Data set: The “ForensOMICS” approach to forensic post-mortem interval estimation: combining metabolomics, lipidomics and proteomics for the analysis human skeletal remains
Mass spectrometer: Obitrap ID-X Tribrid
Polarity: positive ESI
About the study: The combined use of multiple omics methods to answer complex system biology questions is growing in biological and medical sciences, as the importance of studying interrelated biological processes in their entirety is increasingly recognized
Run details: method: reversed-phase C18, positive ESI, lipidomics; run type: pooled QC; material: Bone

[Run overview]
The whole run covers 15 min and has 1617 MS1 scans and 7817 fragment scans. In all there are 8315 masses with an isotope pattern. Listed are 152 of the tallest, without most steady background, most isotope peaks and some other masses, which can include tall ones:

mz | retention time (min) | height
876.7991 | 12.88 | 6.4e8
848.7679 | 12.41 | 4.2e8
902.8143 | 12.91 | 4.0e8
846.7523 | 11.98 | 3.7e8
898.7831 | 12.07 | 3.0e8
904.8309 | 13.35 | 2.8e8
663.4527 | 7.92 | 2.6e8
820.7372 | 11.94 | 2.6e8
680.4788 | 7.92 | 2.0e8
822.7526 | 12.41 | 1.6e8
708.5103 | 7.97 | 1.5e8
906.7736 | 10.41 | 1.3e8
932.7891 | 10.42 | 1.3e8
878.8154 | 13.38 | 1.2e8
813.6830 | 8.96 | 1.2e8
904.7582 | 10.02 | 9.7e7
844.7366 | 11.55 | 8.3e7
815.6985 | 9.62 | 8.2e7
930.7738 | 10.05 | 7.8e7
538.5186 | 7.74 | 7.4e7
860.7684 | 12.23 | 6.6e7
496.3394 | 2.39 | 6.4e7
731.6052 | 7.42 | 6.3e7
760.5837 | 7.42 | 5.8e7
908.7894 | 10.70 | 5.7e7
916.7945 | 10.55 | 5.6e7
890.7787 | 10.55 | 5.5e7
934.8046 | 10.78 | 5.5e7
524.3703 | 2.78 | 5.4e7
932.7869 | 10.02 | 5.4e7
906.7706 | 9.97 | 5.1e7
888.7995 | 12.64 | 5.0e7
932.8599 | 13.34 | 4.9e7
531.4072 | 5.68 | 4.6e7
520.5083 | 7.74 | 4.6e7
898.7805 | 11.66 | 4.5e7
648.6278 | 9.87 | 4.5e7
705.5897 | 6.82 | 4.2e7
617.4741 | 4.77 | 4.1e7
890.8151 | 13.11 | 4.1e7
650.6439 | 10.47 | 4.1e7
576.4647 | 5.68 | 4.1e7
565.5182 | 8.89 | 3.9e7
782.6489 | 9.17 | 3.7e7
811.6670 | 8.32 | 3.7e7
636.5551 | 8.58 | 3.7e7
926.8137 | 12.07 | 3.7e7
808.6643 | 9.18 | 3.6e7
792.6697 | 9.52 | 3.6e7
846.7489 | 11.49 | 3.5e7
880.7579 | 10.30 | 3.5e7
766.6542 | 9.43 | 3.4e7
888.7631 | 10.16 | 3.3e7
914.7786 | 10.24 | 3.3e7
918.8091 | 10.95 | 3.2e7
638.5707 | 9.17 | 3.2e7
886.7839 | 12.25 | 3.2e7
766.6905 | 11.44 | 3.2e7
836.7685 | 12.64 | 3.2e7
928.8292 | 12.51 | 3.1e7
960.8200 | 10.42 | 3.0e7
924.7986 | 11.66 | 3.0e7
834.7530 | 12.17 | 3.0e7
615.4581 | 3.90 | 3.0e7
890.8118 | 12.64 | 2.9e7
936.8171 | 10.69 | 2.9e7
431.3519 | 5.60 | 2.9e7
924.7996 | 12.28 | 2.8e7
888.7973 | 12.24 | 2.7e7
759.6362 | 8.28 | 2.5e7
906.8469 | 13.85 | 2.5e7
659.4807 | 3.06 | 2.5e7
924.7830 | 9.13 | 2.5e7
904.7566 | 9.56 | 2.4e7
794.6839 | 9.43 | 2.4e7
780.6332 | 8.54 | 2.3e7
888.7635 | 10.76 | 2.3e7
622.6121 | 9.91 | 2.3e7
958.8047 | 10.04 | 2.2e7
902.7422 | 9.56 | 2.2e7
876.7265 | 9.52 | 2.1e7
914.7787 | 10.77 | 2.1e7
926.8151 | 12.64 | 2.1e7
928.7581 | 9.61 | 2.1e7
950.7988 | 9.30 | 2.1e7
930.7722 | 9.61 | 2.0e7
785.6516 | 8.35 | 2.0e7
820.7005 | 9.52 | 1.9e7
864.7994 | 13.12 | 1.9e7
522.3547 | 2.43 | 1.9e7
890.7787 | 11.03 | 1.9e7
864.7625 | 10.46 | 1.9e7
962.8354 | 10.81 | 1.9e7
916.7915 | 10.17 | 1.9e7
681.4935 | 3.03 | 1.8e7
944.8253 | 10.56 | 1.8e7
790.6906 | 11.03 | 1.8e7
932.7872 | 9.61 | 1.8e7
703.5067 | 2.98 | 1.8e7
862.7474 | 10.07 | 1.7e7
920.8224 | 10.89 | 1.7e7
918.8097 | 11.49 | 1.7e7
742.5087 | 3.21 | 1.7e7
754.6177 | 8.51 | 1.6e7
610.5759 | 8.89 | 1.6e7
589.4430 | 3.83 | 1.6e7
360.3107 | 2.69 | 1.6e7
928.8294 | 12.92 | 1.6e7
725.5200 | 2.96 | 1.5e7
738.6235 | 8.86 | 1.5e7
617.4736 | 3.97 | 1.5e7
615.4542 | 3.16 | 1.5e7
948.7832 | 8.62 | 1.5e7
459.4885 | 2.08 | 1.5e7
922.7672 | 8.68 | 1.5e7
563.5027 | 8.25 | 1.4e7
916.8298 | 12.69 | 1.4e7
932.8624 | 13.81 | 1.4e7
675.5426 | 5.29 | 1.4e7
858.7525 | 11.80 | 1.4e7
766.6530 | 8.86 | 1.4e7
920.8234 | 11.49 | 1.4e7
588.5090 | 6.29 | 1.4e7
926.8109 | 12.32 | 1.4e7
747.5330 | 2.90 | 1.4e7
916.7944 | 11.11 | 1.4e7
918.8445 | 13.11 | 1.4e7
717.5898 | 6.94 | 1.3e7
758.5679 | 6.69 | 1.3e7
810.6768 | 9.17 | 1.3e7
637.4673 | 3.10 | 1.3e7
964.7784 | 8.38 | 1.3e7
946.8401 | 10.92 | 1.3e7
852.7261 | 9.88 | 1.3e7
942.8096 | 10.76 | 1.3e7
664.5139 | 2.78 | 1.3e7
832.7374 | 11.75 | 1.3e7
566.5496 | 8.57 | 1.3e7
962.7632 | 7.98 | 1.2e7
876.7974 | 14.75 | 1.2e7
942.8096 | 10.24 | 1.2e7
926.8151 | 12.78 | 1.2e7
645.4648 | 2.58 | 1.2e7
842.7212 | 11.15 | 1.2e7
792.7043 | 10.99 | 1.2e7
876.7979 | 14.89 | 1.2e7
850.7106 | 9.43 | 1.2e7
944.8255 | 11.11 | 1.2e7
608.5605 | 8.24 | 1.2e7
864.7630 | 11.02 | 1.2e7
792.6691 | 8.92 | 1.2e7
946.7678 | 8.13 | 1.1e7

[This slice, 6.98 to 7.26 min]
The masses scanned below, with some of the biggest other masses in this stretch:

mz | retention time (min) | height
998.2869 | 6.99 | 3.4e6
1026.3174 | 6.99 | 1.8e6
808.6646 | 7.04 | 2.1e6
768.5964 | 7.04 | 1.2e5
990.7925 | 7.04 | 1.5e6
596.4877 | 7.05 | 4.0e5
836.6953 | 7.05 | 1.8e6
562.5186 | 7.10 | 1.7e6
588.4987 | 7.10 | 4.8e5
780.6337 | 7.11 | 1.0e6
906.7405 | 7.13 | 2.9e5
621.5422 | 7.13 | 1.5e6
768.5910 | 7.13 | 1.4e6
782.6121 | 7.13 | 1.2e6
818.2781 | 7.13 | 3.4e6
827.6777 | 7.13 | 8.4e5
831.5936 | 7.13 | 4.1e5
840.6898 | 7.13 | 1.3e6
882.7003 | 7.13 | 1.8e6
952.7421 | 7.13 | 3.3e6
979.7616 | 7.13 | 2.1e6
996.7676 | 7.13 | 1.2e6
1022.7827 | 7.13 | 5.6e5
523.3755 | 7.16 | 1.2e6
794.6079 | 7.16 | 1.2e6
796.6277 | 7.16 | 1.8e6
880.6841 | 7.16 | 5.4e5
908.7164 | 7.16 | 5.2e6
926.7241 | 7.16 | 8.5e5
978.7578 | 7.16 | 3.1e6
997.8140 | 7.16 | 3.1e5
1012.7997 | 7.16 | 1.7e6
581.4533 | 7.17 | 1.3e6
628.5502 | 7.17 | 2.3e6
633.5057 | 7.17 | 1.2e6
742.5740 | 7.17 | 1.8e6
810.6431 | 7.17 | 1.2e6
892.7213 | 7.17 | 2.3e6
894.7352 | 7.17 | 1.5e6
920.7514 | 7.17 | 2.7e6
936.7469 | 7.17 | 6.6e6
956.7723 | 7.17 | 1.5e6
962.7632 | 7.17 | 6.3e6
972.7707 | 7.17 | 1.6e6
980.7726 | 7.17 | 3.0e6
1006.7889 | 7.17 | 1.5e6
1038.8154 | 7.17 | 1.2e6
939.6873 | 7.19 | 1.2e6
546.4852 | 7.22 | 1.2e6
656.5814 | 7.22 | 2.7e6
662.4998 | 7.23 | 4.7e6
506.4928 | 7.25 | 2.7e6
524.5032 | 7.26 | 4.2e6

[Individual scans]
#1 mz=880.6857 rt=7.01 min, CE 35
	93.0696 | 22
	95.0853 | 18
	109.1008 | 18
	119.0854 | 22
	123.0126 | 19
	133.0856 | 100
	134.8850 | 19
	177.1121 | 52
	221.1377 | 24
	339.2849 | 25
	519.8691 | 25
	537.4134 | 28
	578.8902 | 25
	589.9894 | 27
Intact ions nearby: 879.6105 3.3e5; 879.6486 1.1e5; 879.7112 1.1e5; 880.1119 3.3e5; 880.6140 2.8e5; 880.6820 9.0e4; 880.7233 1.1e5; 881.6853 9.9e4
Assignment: Low-mass fragments fit 133.0856 C6H13O3+, 119.0854 C9H11+, 109.1008 C8H13+, 95.0853 C7H11+, 93.0696 C7H9+. Often a marker: 133.0856 (polyethylene glycol unit); isomers are possible. The spectrum may be mixed.

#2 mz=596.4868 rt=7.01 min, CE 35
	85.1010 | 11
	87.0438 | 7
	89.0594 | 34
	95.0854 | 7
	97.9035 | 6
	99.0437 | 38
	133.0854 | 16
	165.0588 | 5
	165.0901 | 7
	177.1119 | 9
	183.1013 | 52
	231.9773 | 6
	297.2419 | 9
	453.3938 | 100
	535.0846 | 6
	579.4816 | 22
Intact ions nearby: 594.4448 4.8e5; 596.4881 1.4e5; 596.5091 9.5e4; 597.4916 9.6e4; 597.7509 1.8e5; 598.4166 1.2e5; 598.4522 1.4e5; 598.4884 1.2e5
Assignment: Best ion formula, uncertain: C35H66NO6+. The call may need more than this one scan.
Peak assignments:
85.1010 = C6H13+
87.0438 = C4H7O2+
95.0854 = C7H11+
99.0437 = C5H7O2+
165.0901 = C10H13O2+
183.1013 = C10H15O3+
297.2419 = C18H33O3+
453.3938 = C28H53O4+ loss of C7H13NO2
579.4816 = C35H65NO5+•

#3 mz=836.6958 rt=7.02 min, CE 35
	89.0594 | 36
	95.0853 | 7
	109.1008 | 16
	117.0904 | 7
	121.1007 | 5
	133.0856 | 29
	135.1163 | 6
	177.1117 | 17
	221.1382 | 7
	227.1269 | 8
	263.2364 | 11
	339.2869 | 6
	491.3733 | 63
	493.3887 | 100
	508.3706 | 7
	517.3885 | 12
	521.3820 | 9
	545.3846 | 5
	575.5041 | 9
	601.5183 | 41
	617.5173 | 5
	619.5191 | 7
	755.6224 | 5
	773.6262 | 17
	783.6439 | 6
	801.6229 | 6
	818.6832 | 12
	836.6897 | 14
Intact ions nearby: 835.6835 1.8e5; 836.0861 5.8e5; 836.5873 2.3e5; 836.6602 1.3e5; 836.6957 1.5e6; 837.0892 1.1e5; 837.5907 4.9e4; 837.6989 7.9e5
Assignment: Best ion formula, uncertain: C50H94NO8+.
Peak assignments:
95.0853 = C7H11+
109.1008 = C8H13+
117.0904 = C6H13O2+
121.1007 = C9H13+
135.1163 = C10H15+
227.1269 = C12H19O4+
263.2364 = C18H31O+
339.2869 = C21H39O3+
491.3733 = C30H51O5+
493.3887 = C30H53O5+
521.3820 = C31H53O6+
601.5183 = C39H69O4+
773.6262 = C48H85O7+
818.6832 = C50H92NO7+ loss of H2O
836.6897 = C50H94NO8+ precursor

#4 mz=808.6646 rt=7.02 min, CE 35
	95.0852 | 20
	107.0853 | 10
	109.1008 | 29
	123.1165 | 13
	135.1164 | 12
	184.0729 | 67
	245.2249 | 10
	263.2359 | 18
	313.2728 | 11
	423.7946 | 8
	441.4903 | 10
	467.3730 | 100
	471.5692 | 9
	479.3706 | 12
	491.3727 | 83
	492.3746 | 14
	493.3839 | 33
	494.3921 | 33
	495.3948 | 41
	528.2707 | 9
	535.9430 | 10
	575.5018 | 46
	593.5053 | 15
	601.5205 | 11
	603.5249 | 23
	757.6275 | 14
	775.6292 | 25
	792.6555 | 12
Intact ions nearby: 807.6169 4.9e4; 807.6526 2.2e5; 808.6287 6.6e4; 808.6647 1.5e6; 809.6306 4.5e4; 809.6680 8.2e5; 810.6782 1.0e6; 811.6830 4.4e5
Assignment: Low-mass fragments fit 135.1164 C10H15+, 123.1165 C9H15+, 109.1008 C8H13+, 107.0853 C8H11+, 95.0852 C7H11+.

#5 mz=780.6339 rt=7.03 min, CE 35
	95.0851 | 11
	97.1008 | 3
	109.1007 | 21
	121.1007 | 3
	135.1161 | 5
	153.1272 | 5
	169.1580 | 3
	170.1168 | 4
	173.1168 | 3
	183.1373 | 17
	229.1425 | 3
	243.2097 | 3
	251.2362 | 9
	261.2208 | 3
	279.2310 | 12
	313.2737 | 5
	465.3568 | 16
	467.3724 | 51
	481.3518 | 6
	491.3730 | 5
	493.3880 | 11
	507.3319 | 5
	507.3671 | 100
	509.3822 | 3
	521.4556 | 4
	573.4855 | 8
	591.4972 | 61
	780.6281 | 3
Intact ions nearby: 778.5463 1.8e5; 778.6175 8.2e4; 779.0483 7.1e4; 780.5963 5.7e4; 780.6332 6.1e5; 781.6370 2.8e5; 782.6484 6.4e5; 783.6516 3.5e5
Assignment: Best ion formula, uncertain: C46H86NO8+.
Peak assignments:
95.0851 = C7H11+
109.1007 = C8H13+
135.1161 = C10H15+
153.1272 = C10H17O+
183.1373 = C11H19O2+
251.2362 = C17H31O+
279.2310 = C18H31O2+
313.2737 = C19H37O3+
465.3568 = C28H49O5+
467.3724 = C28H51O5+
481.3518 = C28H49O6+
491.3730 = C30H51O5+
493.3880 = C30H53O5+
507.3671 = C30H51O6+
521.4556 = C33H61O4+
573.4855 = C37H65O4+
591.4972 = C37H67O5+ loss of C9H19NO3
780.6281 = C46H86NO8+ precursor

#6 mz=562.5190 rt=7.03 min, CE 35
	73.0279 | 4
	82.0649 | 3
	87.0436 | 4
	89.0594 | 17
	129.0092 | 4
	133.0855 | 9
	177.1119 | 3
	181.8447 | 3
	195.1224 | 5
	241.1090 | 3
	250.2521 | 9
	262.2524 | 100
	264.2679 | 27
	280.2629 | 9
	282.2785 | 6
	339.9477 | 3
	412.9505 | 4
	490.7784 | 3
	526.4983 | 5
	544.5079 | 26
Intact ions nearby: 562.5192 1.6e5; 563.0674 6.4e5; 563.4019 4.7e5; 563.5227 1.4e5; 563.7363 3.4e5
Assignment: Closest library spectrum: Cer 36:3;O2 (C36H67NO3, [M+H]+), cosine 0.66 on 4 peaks; too weak to name it. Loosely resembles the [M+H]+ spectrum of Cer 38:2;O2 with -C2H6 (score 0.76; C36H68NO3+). Low-mass fragments fit 133.0855 C6H13O3+, 89.0594 C4H9O2+. Often a marker: 89.0594 (polyethylene glycol unit); isomers are possible. The spectrum may be mixed.

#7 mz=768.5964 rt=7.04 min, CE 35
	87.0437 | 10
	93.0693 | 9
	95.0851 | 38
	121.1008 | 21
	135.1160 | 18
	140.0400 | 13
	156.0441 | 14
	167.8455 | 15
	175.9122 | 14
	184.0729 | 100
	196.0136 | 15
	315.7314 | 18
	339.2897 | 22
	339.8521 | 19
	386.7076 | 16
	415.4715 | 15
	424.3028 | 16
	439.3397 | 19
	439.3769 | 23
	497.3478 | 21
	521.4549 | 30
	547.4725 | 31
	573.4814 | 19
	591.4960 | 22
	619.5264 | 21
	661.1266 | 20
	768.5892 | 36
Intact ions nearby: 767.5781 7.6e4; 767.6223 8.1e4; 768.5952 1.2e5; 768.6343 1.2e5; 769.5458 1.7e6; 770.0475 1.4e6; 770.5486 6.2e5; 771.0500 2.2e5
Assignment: Best ion formula, uncertain: C41H84N3NaO6P+. Another ion of the same compound would help confirm this.

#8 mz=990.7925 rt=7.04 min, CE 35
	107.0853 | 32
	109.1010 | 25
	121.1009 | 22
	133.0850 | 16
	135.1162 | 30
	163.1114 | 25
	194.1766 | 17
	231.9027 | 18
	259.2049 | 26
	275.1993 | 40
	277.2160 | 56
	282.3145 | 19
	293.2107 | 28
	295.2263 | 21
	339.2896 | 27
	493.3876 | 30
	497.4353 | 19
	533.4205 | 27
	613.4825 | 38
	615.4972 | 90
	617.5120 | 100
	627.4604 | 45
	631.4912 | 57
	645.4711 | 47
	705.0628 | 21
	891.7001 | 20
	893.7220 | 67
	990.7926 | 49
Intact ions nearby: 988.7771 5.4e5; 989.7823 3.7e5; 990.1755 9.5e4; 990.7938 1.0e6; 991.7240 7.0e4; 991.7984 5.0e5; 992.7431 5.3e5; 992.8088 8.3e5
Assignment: Low-mass fragments fit 163.1114 C11H15O+, 135.1162 C10H15+, 121.1009 C9H13+, 109.1010 C8H13+, 107.0853 C8H11+.

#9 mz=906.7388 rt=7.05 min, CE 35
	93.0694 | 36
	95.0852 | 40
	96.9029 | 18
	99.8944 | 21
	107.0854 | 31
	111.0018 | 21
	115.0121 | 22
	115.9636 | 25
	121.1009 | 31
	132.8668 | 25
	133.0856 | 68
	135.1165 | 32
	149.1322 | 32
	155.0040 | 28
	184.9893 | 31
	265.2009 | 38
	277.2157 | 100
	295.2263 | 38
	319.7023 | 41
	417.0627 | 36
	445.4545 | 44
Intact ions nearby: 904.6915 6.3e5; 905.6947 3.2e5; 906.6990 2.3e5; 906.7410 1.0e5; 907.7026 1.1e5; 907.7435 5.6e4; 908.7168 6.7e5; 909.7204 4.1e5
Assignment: Low-mass fragments fit 149.1322 C11H17+, 135.1165 C10H15+, 133.0856 C6H13O3+, 121.1009 C9H13+, 107.0854 C8H11+, 95.0852 C7H11+, 93.0694 C7H9+. Often a marker: 133.0856 (polyethylene glycol unit); isomers are possible. The spectrum may be mixed.

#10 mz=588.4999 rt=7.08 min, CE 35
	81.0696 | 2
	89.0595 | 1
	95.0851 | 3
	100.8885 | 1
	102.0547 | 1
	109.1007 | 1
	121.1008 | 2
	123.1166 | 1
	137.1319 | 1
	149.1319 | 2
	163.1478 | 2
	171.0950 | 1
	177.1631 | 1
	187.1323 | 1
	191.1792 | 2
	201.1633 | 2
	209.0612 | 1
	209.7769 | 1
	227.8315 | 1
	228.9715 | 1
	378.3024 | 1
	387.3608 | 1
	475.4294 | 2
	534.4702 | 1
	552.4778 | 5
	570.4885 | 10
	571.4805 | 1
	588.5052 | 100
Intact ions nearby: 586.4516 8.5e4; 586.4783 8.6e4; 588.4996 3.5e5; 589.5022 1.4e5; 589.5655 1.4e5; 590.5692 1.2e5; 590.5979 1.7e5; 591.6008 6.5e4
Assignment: Tentative formulas, best first: C34H70NO4S+, score 0.28. Precursor loses H2O to 570.4885, 2 H2O to 552.4778. Low-mass fragments fit 163.1478 C12H19+, 149.1319 C11H17+, 137.1319 C10H17+, 123.1166 C9H15+, 121.1008 C9H13+, 109.1007 C8H13+, 102.0547 C4H8NO2+, 95.0851 C7H11+, 89.0595 C4H9O2+, 81.0696 C6H9+.

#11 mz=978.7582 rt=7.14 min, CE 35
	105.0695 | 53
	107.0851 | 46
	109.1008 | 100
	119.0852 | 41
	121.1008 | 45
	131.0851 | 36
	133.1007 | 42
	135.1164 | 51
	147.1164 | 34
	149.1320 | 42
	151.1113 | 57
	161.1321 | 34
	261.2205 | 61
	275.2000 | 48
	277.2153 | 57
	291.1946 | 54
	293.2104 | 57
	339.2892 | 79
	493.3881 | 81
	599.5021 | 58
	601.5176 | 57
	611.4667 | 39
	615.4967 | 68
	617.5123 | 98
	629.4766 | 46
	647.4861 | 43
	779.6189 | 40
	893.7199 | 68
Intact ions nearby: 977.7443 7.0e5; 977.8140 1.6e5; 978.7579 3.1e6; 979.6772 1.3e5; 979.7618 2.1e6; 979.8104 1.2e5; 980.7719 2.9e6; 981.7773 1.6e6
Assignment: Low-mass fragments fit 161.1321 C12H17+, 151.1113 C10H15O+, 149.1320 C11H17+, 147.1164 C11H15+, 135.1164 C10H15+, 133.1007 C10H13+, 131.0851 C10H11+, 121.1008 C9H13+, 119.0852 C9H11+, 109.1008 C8H13+, 107.0851 C8H11+, 105.0695 C8H9+.

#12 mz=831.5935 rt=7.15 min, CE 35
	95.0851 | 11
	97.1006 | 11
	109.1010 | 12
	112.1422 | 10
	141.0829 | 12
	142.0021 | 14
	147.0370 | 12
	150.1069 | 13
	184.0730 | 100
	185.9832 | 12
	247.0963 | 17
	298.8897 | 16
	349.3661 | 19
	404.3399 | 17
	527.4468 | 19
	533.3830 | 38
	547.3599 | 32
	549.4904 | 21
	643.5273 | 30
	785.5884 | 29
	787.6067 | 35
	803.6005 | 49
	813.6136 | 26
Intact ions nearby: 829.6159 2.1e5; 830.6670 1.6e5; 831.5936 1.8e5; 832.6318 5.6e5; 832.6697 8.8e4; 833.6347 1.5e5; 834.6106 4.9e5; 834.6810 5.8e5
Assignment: Precursor loses CH2O2 to 785.5884. Low-mass fragments fit 109.1010 C8H13+, 97.1006 C7H13+, 95.0851 C7H11+.

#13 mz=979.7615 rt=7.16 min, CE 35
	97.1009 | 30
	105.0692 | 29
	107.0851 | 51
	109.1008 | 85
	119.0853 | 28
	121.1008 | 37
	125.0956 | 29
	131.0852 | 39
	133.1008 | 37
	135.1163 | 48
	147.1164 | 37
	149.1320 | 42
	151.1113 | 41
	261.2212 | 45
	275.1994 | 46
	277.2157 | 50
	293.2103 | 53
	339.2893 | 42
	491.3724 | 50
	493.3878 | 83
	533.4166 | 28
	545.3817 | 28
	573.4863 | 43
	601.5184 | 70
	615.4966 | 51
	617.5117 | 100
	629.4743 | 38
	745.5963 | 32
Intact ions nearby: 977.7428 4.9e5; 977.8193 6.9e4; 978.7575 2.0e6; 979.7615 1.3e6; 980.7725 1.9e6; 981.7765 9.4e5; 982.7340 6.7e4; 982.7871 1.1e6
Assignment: Low-mass fragments fit 151.1113 C10H15O+, 149.1320 C11H17+, 147.1164 C11H15+, 135.1163 C10H15+, 133.1008 C10H13+, 131.0852 C10H11+, 125.0956 C8H13O+, 121.1008 C9H13+, 119.0853 C9H11+, 109.1008 C8H13+, 107.0851 C8H11+, 105.0692 C8H9+, 97.1009 C7H13+.

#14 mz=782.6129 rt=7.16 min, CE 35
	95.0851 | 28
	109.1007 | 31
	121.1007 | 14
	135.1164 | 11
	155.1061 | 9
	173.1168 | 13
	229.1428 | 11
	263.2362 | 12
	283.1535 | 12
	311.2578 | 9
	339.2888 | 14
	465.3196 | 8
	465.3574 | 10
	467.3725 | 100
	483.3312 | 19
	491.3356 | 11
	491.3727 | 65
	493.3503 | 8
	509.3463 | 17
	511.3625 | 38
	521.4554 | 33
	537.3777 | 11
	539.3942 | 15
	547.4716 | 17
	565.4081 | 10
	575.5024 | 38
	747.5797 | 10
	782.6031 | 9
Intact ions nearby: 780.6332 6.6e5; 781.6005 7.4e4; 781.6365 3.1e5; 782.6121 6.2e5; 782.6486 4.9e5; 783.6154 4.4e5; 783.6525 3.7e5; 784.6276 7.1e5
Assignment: Best ion formula, uncertain: C45H84NO9+.
Peak assignments:
95.0851 = C7H11+
109.1007 = C8H13+
121.1007 = C9H13+
135.1164 = C10H15+
155.1061 = C9H15O2+
173.1168 = C9H17O3+
229.1428 = C12H21O4+
263.2362 = C18H31O+
283.1535 = C15H23O5+
311.2578 = C19H35O3+
339.2888 = C21H39O3+
465.3196 = C27H45O6+
465.3574 = C28H49O5+
467.3725 = C28H51O5+
483.3312 = C27H47O7+
491.3727 = C30H51O5+
493.3503 = C29H49O6+
509.3463 = C29H49O7+
511.3625 = C29H51O7+
521.4554 = C33H61O4+
537.3777 = C31H53O7+
539.3942 = C31H55O7+
547.4716 = C35H63O4+
565.4081 = C33H57O7+
575.5024 = C37H67O4+
782.6031 = C45H84NO9+ precursor

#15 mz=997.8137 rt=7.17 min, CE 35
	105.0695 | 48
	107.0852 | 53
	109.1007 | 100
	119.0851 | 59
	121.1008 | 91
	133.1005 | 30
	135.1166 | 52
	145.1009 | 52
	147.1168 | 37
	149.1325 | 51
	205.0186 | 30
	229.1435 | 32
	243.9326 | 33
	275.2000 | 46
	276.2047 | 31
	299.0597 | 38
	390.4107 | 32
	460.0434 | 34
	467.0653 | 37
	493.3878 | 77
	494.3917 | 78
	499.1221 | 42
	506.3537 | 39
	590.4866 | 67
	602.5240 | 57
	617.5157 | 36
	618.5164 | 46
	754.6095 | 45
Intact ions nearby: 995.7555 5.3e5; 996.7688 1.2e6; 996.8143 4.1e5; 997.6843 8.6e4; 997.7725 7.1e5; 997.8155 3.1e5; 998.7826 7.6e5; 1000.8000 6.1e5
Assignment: Low-mass fragments fit 149.1325 C11H17+, 147.1168 C11H15+, 145.1009 C11H13+, 135.1166 C10H15+, 133.1005 C10H13+, 121.1008 C9H13+, 119.0851 C9H11+, 109.1007 C8H13+, 107.0852 C8H11+, 105.0695 C8H9+. The spectrum may be mixed.

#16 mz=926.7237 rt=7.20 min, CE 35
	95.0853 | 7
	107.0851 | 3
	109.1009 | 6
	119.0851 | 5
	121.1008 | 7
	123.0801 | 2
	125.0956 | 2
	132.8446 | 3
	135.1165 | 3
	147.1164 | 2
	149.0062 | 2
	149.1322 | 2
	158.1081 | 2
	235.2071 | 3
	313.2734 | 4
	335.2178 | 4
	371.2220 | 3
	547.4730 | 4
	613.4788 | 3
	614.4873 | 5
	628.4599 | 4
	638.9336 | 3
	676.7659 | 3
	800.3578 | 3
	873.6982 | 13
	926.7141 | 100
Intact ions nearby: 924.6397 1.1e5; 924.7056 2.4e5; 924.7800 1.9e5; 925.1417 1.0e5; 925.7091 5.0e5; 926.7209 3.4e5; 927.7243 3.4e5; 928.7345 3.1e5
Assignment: Low-mass fragments fit 149.1322 C11H17+, 147.1164 C11H15+, 135.1165 C10H15+, 125.0956 C8H13O+, 123.0801 C8H11O+, 121.1008 C9H13+, 119.0851 C9H11+, 109.1009 C8H13+, 107.0851 C8H11+, 95.0853 C7H11+.

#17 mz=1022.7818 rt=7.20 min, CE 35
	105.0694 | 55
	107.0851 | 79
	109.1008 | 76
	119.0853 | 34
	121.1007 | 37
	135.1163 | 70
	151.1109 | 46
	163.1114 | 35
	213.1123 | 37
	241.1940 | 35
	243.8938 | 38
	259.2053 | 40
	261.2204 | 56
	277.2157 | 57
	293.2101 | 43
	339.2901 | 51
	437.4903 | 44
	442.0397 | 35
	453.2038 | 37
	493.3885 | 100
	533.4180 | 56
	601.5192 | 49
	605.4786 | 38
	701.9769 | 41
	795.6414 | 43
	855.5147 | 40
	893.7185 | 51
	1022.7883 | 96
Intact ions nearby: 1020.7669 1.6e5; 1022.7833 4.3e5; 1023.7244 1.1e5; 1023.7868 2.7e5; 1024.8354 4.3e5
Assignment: Low-mass fragments fit 163.1114 C11H15O+, 151.1109 C10H15O+, 135.1163 C10H15+, 121.1007 C9H13+, 119.0853 C9H11+, 109.1008 C8H13+, 107.0851 C8H11+, 105.0694 C8H9+.

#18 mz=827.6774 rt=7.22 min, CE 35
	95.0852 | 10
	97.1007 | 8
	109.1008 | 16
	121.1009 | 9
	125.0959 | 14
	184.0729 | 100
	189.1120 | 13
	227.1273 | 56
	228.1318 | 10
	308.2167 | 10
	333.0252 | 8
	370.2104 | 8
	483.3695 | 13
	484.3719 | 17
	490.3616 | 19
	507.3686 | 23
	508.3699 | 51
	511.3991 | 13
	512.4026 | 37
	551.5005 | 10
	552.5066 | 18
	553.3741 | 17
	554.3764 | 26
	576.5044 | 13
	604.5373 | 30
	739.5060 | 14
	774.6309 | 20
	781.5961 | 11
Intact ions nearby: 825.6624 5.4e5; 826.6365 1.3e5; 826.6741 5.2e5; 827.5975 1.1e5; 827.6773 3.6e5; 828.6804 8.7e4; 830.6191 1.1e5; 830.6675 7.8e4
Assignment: Low-mass fragments fit 125.0959 C8H13O+, 121.1009 C9H13+, 109.1008 C8H13+, 97.1007 C7H13+, 95.0852 C7H11+.

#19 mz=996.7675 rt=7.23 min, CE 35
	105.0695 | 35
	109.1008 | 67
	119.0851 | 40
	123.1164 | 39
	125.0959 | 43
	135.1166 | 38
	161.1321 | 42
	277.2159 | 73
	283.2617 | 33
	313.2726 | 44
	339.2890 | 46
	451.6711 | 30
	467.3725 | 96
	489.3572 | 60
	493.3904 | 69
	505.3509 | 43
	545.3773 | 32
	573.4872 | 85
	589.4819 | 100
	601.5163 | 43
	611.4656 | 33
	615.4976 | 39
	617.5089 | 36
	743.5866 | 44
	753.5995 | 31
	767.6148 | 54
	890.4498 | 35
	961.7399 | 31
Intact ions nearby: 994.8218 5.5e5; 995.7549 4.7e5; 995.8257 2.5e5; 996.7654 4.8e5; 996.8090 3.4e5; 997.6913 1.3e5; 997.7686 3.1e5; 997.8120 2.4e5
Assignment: Low-mass fragments fit 161.1321 C12H17+, 135.1166 C10H15+, 125.0959 C8H13O+, 123.1164 C9H15+, 119.0851 C9H11+, 109.1008 C8H13+, 105.0695 C8H9+.

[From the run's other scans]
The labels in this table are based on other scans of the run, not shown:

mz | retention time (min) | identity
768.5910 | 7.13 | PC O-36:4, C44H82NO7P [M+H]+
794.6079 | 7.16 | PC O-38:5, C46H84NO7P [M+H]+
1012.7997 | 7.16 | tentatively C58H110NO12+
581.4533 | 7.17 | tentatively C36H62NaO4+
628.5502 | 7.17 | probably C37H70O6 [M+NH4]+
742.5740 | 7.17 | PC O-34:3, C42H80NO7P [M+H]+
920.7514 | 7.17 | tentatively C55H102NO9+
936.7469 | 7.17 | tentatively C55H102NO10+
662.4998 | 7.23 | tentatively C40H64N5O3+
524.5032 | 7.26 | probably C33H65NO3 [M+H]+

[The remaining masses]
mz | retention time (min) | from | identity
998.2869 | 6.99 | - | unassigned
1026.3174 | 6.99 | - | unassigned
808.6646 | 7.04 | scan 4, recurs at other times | unassigned (perhaps background, or a peak's tail)
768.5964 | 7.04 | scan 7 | tentatively C41H84N3NaO6P+
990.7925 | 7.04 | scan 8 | unassigned
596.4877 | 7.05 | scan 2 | tentatively C35H66NO6+
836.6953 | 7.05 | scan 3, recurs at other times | tentatively C50H94NO8+ (perhaps background, or a peak's tail)
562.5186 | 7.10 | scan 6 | unassigned
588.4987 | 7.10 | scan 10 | unassigned
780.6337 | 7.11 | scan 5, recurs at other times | tentatively C46H86NO8+ (perhaps background, or a peak's tail)
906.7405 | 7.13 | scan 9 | unassigned
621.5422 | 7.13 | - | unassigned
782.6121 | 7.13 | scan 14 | tentatively C45H84NO9+
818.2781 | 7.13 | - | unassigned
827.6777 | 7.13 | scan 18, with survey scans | probably an isotope peak of 826.6739
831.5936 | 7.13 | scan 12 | unassigned
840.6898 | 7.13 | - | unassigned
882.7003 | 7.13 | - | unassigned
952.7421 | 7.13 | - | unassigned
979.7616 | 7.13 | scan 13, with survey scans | probably an isotope peak of 978.7578
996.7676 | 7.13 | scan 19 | unassigned
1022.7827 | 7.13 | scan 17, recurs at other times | unassigned (perhaps background, or a peak's tail)
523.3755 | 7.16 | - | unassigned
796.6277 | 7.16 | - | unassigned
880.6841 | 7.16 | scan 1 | unassigned
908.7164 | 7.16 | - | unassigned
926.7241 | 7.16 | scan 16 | unassigned
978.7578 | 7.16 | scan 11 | unassigned
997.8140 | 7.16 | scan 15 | unassigned
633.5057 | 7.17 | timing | probably [M+Na]+ of the molecule that gives 628.5502 (C37H70O6)
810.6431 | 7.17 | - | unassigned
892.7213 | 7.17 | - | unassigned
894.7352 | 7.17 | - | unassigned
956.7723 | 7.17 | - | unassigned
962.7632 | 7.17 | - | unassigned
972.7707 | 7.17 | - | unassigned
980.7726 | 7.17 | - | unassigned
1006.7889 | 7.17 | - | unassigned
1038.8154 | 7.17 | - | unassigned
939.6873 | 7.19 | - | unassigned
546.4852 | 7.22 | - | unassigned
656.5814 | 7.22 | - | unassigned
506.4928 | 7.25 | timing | probably [M+H-H2O]+ of the molecule that gives 524.5032 (C33H65NO3)

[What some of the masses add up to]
- At 7.17 min, 2 masses probably come from one molecule, C37H70O6: 628.5502 [M+NH4]+ and 633.5057 [M+Na]+.
- At 7.26 min, 2 masses probably come from one molecule, C33H65NO3: 524.5032 [M+H]+ and 506.4928 [M+H-H2O]+.